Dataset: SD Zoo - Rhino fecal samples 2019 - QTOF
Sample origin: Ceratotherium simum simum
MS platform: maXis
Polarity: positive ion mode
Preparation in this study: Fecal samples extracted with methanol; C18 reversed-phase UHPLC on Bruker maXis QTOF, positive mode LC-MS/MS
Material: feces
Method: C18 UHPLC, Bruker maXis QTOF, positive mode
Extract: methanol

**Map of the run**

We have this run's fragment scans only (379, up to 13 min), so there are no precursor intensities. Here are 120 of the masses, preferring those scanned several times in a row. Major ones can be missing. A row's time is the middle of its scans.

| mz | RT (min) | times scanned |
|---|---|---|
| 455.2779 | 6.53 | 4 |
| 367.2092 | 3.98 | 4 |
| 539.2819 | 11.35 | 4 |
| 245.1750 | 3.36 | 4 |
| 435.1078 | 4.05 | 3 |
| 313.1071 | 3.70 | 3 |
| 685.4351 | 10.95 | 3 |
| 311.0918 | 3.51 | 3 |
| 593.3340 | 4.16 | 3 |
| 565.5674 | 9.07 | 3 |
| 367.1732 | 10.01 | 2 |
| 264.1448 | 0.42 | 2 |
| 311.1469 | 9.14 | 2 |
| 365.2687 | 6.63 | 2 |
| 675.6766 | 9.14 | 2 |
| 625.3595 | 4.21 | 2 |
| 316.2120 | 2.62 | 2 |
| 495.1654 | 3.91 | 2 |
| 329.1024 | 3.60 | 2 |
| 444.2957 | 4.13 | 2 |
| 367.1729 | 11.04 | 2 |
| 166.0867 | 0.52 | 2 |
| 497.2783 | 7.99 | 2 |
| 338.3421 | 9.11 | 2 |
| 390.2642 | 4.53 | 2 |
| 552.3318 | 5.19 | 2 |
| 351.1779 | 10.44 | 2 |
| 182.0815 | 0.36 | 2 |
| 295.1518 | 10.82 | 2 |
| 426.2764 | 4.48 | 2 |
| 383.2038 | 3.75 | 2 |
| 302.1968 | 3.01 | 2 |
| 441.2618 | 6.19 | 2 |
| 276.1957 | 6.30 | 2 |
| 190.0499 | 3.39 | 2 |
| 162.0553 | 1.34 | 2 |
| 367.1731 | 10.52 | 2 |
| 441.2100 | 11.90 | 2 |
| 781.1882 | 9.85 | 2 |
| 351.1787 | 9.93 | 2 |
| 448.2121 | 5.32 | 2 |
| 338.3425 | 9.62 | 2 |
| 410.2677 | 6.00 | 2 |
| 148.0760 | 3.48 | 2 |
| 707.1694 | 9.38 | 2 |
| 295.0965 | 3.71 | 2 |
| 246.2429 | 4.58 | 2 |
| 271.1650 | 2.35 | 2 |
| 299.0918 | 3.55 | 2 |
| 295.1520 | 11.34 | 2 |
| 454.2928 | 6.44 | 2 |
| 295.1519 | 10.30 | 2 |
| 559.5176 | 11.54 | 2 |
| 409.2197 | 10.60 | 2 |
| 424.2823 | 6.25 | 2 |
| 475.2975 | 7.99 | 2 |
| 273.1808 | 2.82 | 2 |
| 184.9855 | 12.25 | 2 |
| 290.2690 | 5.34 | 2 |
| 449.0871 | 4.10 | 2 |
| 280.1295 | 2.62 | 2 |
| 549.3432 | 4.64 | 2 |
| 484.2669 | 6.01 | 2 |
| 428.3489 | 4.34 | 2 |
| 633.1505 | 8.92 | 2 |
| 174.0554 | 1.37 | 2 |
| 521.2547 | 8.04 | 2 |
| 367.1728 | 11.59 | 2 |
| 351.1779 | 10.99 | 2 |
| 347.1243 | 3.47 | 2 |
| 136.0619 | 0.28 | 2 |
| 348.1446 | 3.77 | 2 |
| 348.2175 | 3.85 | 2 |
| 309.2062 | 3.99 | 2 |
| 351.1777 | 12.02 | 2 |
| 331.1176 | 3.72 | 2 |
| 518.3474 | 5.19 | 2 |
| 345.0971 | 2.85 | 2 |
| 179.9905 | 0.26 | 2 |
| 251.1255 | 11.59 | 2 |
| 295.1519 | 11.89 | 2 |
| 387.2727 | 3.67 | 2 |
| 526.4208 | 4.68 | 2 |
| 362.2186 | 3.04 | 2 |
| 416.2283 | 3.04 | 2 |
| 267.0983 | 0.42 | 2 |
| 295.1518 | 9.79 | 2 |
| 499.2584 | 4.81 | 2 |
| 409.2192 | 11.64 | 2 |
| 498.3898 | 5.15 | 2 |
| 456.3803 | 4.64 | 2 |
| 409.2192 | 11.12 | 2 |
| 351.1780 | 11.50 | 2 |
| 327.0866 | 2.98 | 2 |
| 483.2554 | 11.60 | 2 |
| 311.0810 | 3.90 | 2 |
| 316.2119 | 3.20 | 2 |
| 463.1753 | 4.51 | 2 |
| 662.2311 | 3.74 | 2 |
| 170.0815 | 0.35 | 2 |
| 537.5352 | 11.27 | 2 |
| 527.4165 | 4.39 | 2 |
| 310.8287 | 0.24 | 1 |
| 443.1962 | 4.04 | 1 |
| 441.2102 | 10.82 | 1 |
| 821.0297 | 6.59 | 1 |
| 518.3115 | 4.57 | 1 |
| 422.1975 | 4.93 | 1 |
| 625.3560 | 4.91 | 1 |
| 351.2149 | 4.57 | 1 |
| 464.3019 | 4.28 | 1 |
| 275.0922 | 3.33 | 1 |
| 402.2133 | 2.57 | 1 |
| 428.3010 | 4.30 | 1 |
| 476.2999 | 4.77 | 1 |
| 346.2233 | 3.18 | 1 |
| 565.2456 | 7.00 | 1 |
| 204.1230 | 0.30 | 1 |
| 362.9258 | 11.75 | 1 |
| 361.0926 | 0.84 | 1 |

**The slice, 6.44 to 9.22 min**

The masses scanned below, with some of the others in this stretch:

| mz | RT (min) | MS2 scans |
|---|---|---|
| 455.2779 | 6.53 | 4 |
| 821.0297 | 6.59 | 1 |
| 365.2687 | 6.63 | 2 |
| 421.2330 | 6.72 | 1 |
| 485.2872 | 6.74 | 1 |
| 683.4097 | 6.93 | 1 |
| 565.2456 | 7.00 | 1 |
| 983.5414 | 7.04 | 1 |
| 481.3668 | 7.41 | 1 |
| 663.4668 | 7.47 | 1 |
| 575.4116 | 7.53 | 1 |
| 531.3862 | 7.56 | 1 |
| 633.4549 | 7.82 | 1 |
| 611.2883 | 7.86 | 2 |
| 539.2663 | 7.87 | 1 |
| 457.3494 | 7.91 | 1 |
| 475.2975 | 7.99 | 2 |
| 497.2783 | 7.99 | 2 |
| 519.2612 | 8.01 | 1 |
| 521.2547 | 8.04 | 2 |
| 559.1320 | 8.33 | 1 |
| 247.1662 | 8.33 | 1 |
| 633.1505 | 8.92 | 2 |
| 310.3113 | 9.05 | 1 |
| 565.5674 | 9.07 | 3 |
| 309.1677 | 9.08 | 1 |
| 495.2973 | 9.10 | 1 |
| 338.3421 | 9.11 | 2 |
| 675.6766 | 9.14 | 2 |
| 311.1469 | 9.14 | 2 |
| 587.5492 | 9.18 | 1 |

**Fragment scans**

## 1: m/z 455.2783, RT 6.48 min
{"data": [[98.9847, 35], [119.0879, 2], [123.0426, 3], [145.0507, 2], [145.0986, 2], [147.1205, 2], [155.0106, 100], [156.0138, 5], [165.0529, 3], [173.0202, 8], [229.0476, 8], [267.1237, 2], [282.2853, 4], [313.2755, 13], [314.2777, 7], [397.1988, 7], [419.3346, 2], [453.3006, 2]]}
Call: C21H44O8P+; most likely C21H43O8P as [M+H]+. No structure assigned. Confidence 0.95. Class: Glycerophospholipids.
Peaks:
  98.9847: H4O4P+
  155.0106: C3H8O5P+
  229.0476: C6H14O7P+
  313.2755: C19H37O3+
  397.1988: C17H34O8P+ (C4H10 lost)

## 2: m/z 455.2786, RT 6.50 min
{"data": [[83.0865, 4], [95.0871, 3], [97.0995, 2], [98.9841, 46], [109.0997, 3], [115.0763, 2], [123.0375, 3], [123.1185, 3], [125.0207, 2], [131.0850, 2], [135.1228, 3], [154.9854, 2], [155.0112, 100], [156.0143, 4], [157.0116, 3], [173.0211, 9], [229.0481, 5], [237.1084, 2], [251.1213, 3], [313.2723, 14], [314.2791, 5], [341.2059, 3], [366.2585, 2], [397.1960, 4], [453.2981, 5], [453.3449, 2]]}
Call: Tentative composition C21H44O8P+. Confidence 0.73. Class: Glycerophospholipids. A better scan would help confirm this.
Peaks:
  98.9841: H4O4P+
  155.0112: C3H8O5P+
  173.0211: C3H10O6P+
  229.0481: C6H14O7P+

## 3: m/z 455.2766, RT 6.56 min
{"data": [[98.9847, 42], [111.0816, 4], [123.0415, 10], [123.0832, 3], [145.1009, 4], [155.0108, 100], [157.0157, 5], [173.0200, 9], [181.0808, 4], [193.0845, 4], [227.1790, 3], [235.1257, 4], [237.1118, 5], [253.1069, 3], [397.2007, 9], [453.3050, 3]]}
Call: C21H44O8P+; most likely C21H43O8P as [M+H]+. No structure assigned. Confidence 0.95. Class: Glycerophospholipids.
Peaks:
  98.9847: H4O4P+
  145.1009: C11H13+
  155.0108: C3H8O5P+
  237.1118: C13H17O4+
  397.2007: C17H34O8P+ (C4H10 lost)

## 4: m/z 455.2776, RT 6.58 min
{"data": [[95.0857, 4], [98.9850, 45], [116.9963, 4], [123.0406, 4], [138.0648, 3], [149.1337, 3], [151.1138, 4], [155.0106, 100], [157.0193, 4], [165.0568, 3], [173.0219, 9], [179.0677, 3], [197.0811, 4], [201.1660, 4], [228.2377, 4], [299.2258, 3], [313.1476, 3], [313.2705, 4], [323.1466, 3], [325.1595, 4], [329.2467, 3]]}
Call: Tentative composition C21H44O8P+. Confidence 0.73. Class: Glycerophospholipids. A better scan would help confirm this.
Peaks:
  98.9850: H4O4P+
  155.0106: C3H8O5P+
  173.0219: C3H10O6P+

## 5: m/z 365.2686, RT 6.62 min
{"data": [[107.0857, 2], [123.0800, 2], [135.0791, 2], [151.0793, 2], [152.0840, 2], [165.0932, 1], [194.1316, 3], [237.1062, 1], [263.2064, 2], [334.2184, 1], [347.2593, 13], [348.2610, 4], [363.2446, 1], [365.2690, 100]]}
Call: C22H37O4+; most likely C22H36O4 as [M+H]+. No structure assigned. A better scan would help confirm this. Confidence 0.87.
Chance of each structure for C22H36O4 [M+H]+:
  2,4-dihydroxy-6-pentadecylbenzoic acid, CCCCCCCCCCCCCCCc1cc(O)cc(O)c1C(=O)O (0.34)
  3-(3,7-dimethyloctyl)-2,4-dihydroxy-6-pentylbenzoic acid, CCCCCc1cc(O)c(CCC(C)CCCC(C)C)c(O)c1C(=O)O (0.11)
  none of these (0.55)
Peaks:
  107.0857: C8H11+
  123.0800: C8H11O+
  152.0840: C9H12O2+•
  194.1316: C12H18O2+•
  347.2593: C22H35O3+ (H2O lost)
  365.2690: C22H37O4+ (precursor)

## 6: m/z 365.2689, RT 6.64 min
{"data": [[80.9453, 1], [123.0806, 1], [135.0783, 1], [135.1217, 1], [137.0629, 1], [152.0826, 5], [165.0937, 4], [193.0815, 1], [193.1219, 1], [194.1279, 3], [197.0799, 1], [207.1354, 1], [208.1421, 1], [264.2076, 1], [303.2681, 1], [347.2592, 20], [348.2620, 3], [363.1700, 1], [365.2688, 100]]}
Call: Tentative composition C22H37O4+. A better scan would help confirm this. Confidence 0.88.
Peaks:
  123.0806: C8H11O+
  152.0826: C9H12O2+•
  193.1219: C12H17O2+
  303.2681: C21H35O+ (CH2O3 lost)
  347.2592: C22H35O3+ (H2O lost)
  365.2688: C22H37O4+ (precursor)

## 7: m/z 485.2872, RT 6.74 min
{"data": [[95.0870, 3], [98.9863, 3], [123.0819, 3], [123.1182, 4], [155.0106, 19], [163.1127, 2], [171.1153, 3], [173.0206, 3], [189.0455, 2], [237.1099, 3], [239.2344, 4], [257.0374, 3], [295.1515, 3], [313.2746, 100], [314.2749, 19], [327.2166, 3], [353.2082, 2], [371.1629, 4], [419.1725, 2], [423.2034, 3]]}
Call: Likely the lipid LPG 16:0 (C22H45O9P, [M+H]+). Confidence 0.87.
Peaks:
  155.0106: C3H8O5P+
  313.2746: C19H37O3+

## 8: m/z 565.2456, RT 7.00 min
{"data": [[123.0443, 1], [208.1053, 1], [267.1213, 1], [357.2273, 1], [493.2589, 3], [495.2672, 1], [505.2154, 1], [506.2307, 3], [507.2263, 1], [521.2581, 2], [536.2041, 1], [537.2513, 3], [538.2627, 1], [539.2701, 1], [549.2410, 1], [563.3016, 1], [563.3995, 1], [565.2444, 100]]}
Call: Tentative composition C33H33N4O5+. Confidence 0.54.
Chance of each structure for C33H32N4O5 [M+H]+:
  C=CC1=C(C)c2nc1cc1[nH]c(cc3nc(cc4[nH]c([o+]2)c(C=C)c4C)C(C)=C3CCC(=O)O)c(CCC(=O)[O-])c1C (0.11)
  C=CC1=C(C)C2=NC1=Cc1[nH]c(c(CCC(=O)O)c1C)C=C1N=C(C=C3N=C(O2)C(C=C)=C3C)C(C)=C1CCC(=O)O (0.05)
  none of these (0.84)
Peaks:
  123.0443: C7H7O2+
  267.1213: C12H17N3O4+•
  493.2589: C31H33N4O2+ (C2O3 lost)
  505.2154: C32H29N2O4+ (CH4N2O lost)
  507.2263: C32H31N2O4+ (CH2N2O lost)
  521.2581: C32H33N4O3+ (CO2 lost)
  536.2041: C31H28N4O5+•
  537.2513: C32H33N4O4+ (CO lost)
  565.2444: C33H33N4O5+ (precursor)

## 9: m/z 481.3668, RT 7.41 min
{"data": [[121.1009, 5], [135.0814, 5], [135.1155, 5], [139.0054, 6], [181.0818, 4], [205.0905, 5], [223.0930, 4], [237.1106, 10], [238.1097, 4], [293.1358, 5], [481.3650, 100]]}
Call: Tentative composition C30H50NaO3+. Another ion of the same compound would help confirm this.

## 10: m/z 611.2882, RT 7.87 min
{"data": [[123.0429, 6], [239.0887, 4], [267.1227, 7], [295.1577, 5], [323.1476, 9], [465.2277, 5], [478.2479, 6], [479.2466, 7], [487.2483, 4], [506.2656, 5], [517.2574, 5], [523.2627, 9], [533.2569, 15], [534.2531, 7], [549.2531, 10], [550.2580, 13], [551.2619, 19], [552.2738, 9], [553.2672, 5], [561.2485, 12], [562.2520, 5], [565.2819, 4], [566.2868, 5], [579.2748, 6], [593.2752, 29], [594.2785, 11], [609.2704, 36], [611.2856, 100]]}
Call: C35H39N4O6+; most likely C35H38N4O6 as [M+H]+. No structure assigned. Confidence 0.82. Class: Tetrapyrroles and derivatives.
Peaks:
  123.0429: C5H5N3O+•
  267.1227: C14H19O5+
  478.2479: C31H32N3O2+
  479.2466: C30H31N4O2+
  506.2656: C29H36N3O5+
  517.2574: C32H37O6+ (C3H2N4 lost)
  523.2627: C33H35N2O4+ (C2H4N2O2 lost)
  533.2569: C33H33N4O3+ (C2H6O3 lost)
  534.2531: C34H34N2O4+•
  549.2531: C33H33N4O4+ (C2H6O2 lost)
  561.2485: C34H33N4O4+
  565.2819: C34H37N4O4+ (CH2O2 lost)
  566.2868: C34H38N4O4+•
  593.2752: C35H37N4O5+ (H2O lost)
  611.2856: C35H39N4O6+ (precursor)

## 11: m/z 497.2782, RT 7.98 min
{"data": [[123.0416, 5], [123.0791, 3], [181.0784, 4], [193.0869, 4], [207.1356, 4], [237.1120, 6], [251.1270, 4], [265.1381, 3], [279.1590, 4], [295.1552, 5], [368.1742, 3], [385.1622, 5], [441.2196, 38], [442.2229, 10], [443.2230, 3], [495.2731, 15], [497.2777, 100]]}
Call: Tentatively Cc1c(C)c(S(=O)(=O)NC(N)=NCCCC(N)C(=O)OC(C)(C)C)c(C)c2c1OC(C)(C)CC2 (C24H40N4O5S, [M+H]+). A better scan would help confirm this. Confidence 0.52.
Chance of each structure for C24H40N4O5S [M+H]+:
  Cc1c(C)c(S(=O)(=O)NC(N)=NCCCC(N)C(=O)OC(C)(C)C)c(C)c2c1OC(C)(C)CC2 (0.52)
  none of these (0.48)
Peaks:
  193.0869: C11H13O3+
  207.1356: C8H19N2O4+
  237.1120: C13H17O4+
  265.1381: C14H21N2OS+
  279.1590: C16H23O4+
  295.1552: C16H23O5+
  441.2196: C20H33N4O5S+ (C4H8 lost)

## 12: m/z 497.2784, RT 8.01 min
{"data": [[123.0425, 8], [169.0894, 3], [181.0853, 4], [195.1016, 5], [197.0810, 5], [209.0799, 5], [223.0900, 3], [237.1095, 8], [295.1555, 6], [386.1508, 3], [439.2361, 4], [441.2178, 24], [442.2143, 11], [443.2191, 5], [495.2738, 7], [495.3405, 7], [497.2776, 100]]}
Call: Tentatively Cc1c(C)c(S(=O)(=O)NC(N)=NCCCC(N)C(=O)OC(C)(C)C)c(C)c2c1OC(C)(C)CC2 (C24H40N4O5S, [M+H]+). A better scan would help confirm this. Confidence 0.53.
Chance of each structure for C24H40N4O5S [M+H]+:
  Cc1c(C)c(S(=O)(=O)NC(N)=NCCCC(N)C(=O)OC(C)(C)C)c(C)c2c1OC(C)(C)CC2 (0.53)
  none of these (0.47)
Peaks:
  123.0425: C5H5N3O+•
  169.0894: C12H11N+•
  195.1016: C11H15O3+
  197.0810: C10H13O4+
  209.0799: C9H11N3O3+•
  223.0900: C11H15N2OS+
  295.1555: C16H23O5+
  439.2361: C21H35N4O4S+ (C3H6O lost)
  441.2178: C20H33N4O5S+ (C4H8 lost)

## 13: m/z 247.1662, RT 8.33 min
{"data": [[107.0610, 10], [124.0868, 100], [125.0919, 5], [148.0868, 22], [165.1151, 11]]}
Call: Tentative composition C12H19N6+. Confidence 0.74.
Peaks:
  107.0610: C6H7N2+
  124.0868: C6H10N3+
  148.0868: C8H10N3+ (C4H9N3 lost)

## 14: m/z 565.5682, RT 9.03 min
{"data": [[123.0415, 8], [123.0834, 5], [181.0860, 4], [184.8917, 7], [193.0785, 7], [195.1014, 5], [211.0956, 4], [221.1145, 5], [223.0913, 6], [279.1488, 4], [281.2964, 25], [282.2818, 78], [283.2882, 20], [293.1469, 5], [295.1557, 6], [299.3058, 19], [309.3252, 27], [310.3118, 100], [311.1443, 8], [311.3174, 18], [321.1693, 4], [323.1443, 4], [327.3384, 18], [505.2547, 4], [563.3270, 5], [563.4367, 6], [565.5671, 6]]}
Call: [M+H]+ of C36H72N2O2; probably N-[2-(hexadecanoylamino)ethyl]octadecanamide, CCCCCCCCCCCCCCCCCC(=O)NCCNC(=O)CCCCCCCCCCCCCCC or a near isomer. Confidence 0.72.
Peaks:
  281.2964: C18H37N2+
  299.3058: C18H39N2O+
  309.3252: C20H41N2+
  310.3118: C20H40NO+
  327.3384: C20H43N2O+
  565.5671: C36H73N2O2+ (precursor)

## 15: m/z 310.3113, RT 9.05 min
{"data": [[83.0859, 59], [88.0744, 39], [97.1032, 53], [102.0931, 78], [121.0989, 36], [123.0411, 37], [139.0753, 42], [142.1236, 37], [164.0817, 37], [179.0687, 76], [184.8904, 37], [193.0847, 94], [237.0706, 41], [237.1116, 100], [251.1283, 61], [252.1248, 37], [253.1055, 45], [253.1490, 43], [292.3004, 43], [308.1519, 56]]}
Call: Tentative composition C20H40NO+. Possibly formed in the source. Much of the strong signal is not assigned to this ion.

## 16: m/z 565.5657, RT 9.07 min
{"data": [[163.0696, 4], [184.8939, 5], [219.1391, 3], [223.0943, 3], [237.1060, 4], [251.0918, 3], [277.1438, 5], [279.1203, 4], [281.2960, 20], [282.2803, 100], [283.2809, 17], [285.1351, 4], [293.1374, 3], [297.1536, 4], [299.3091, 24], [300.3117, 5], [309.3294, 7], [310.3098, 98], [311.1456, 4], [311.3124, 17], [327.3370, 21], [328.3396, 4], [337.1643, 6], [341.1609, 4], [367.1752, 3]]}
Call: [M+H]+ of C36H72N2O2; probably N-[2-(hexadecanoylamino)ethyl]octadecanamide, CCCCCCCCCCCCCCCCCC(=O)NCCNC(=O)CCCCCCCCCCCCCCC or a near isomer. Confidence 0.74. Class: Fatty Acyls. A better scan would help confirm this.
Peaks:
  281.2960: C18H37N2+
  282.2803: C18H36NO+
  310.3098: C20H40NO+
  327.3370: C20H43N2O+

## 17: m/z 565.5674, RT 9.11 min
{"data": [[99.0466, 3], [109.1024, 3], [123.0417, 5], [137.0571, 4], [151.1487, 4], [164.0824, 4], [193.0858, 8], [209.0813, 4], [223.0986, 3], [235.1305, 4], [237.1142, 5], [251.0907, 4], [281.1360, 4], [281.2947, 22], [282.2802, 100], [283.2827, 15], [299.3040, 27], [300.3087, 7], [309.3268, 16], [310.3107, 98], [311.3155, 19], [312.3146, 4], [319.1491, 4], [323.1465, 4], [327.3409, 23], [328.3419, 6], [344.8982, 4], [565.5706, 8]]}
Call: [M+H]+ of C36H72N2O2; probably N-[2-(hexadecanoylamino)ethyl]octadecanamide, CCCCCCCCCCCCCCCCCC(=O)NCCNC(=O)CCCCCCCCCCCCCCC or a near isomer. Confidence 0.74. Class: Fatty Acyls. A better scan would help confirm this.
Peaks:
  281.2947: C18H37N2+
  282.2802: C18H36NO+
  309.3268: C20H41N2+
  310.3107: C20H40NO+
  565.5706: C36H73N2O2+ (precursor)

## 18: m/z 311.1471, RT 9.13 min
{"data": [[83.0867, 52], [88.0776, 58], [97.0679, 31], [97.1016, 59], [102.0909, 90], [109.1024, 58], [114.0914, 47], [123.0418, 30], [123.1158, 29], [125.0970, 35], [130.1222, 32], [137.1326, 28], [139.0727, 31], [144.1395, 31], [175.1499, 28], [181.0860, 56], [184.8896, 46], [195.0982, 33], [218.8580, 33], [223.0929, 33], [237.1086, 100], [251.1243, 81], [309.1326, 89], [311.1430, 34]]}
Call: Tentative composition C14H24NaO6+. A better scan would help confirm this.

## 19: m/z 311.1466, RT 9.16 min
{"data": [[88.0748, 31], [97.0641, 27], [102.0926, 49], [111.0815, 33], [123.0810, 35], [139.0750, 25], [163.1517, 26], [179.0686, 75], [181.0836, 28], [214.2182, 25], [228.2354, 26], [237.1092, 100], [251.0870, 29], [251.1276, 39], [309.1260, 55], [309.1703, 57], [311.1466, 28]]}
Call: Tentative composition C14H24NaO6+. Confidence 0.56.
Peaks:
  97.0641: C6H9O+
  111.0815: C7H11O+
  123.0810: C8H11O+
  139.0750: C8H11O2+
  179.0686: C8H12NaO3+
  181.0836: C8H14NaO3+
  237.1092: C11H18NaO4+ (C3H6O2 lost)
  251.1276: C14H19O4+
  311.1466: C14H24NaO6+ (precursor)

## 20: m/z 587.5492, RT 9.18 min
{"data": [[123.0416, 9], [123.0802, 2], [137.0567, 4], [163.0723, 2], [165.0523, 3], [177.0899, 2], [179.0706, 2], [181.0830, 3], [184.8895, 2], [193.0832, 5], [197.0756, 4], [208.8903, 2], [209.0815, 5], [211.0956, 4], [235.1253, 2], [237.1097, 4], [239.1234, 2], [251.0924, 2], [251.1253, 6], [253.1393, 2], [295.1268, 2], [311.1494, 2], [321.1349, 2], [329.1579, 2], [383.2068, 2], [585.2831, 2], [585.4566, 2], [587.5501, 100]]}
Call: Tentative composition C36H72N2NaO2+. Another ion of the same compound would help confirm this.

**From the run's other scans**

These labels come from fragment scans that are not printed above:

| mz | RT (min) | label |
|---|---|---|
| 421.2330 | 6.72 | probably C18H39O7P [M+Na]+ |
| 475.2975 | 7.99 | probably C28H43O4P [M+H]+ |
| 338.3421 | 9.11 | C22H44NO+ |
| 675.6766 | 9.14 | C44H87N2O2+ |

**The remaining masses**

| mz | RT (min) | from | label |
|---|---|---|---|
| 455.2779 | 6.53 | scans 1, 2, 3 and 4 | probably C21H43O8P [M+H]+ |
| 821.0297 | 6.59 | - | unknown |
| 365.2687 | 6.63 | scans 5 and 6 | probably C22H36O4 [M+H]+ |
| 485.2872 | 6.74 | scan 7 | likely LPG 16:0, C22H45O9P [M+H]+ |
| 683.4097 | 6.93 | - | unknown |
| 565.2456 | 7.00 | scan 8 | tentatively C33H33N4O5+ |
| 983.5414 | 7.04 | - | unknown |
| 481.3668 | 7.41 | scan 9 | tentatively C30H50NaO3+ |
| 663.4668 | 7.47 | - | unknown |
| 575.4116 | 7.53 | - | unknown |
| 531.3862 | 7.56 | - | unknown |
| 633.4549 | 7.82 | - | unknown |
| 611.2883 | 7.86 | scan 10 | probably C35H38N4O6 [M+H]+ |
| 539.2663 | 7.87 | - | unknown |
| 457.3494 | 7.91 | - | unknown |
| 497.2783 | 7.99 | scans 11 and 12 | tentatively Cc1c(C)c(S(=O)(=O)NC(N)=NCCCC(N)C(=O)OC(C)(C)C)c(C)c2c1OC(C)(C)CC2, C24H40N4O5S [M+H]+ |
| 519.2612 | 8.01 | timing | probably [M+Na]+ of the molecule that gives 497.2783 (C24H40N4O5S) |
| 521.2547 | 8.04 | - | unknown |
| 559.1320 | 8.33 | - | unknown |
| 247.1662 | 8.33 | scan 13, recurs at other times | tentatively C12H19N6+ (perhaps background, or a peak's tail) |
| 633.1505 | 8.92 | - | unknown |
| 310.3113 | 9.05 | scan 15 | tentatively C20H40NO+ (the spectrum may be mixed) |
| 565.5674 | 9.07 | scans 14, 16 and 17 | likely N-[2-(hexadecanoylamino)ethyl]octadecanamide or an isomer, C36H72N2O2 [M+H]+, usually a lab contaminant |
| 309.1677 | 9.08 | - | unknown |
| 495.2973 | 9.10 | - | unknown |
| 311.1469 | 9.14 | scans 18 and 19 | tentatively C14H24NaO6+ |
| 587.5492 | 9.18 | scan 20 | tentatively C36H72N2NaO2+ |

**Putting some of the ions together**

- At 7.99 min, 2 masses probably come from one molecule, tentatively Cc1c(C)c(S(=O)(=O)NC(N)=NCCCC(N)C(=O)OC(C)(C)C)c(C)c2c1OC(C)(C)CC2 (C24H40N4O5S): 497.2783 [M+H]+ and 519.2612 [M+Na]+.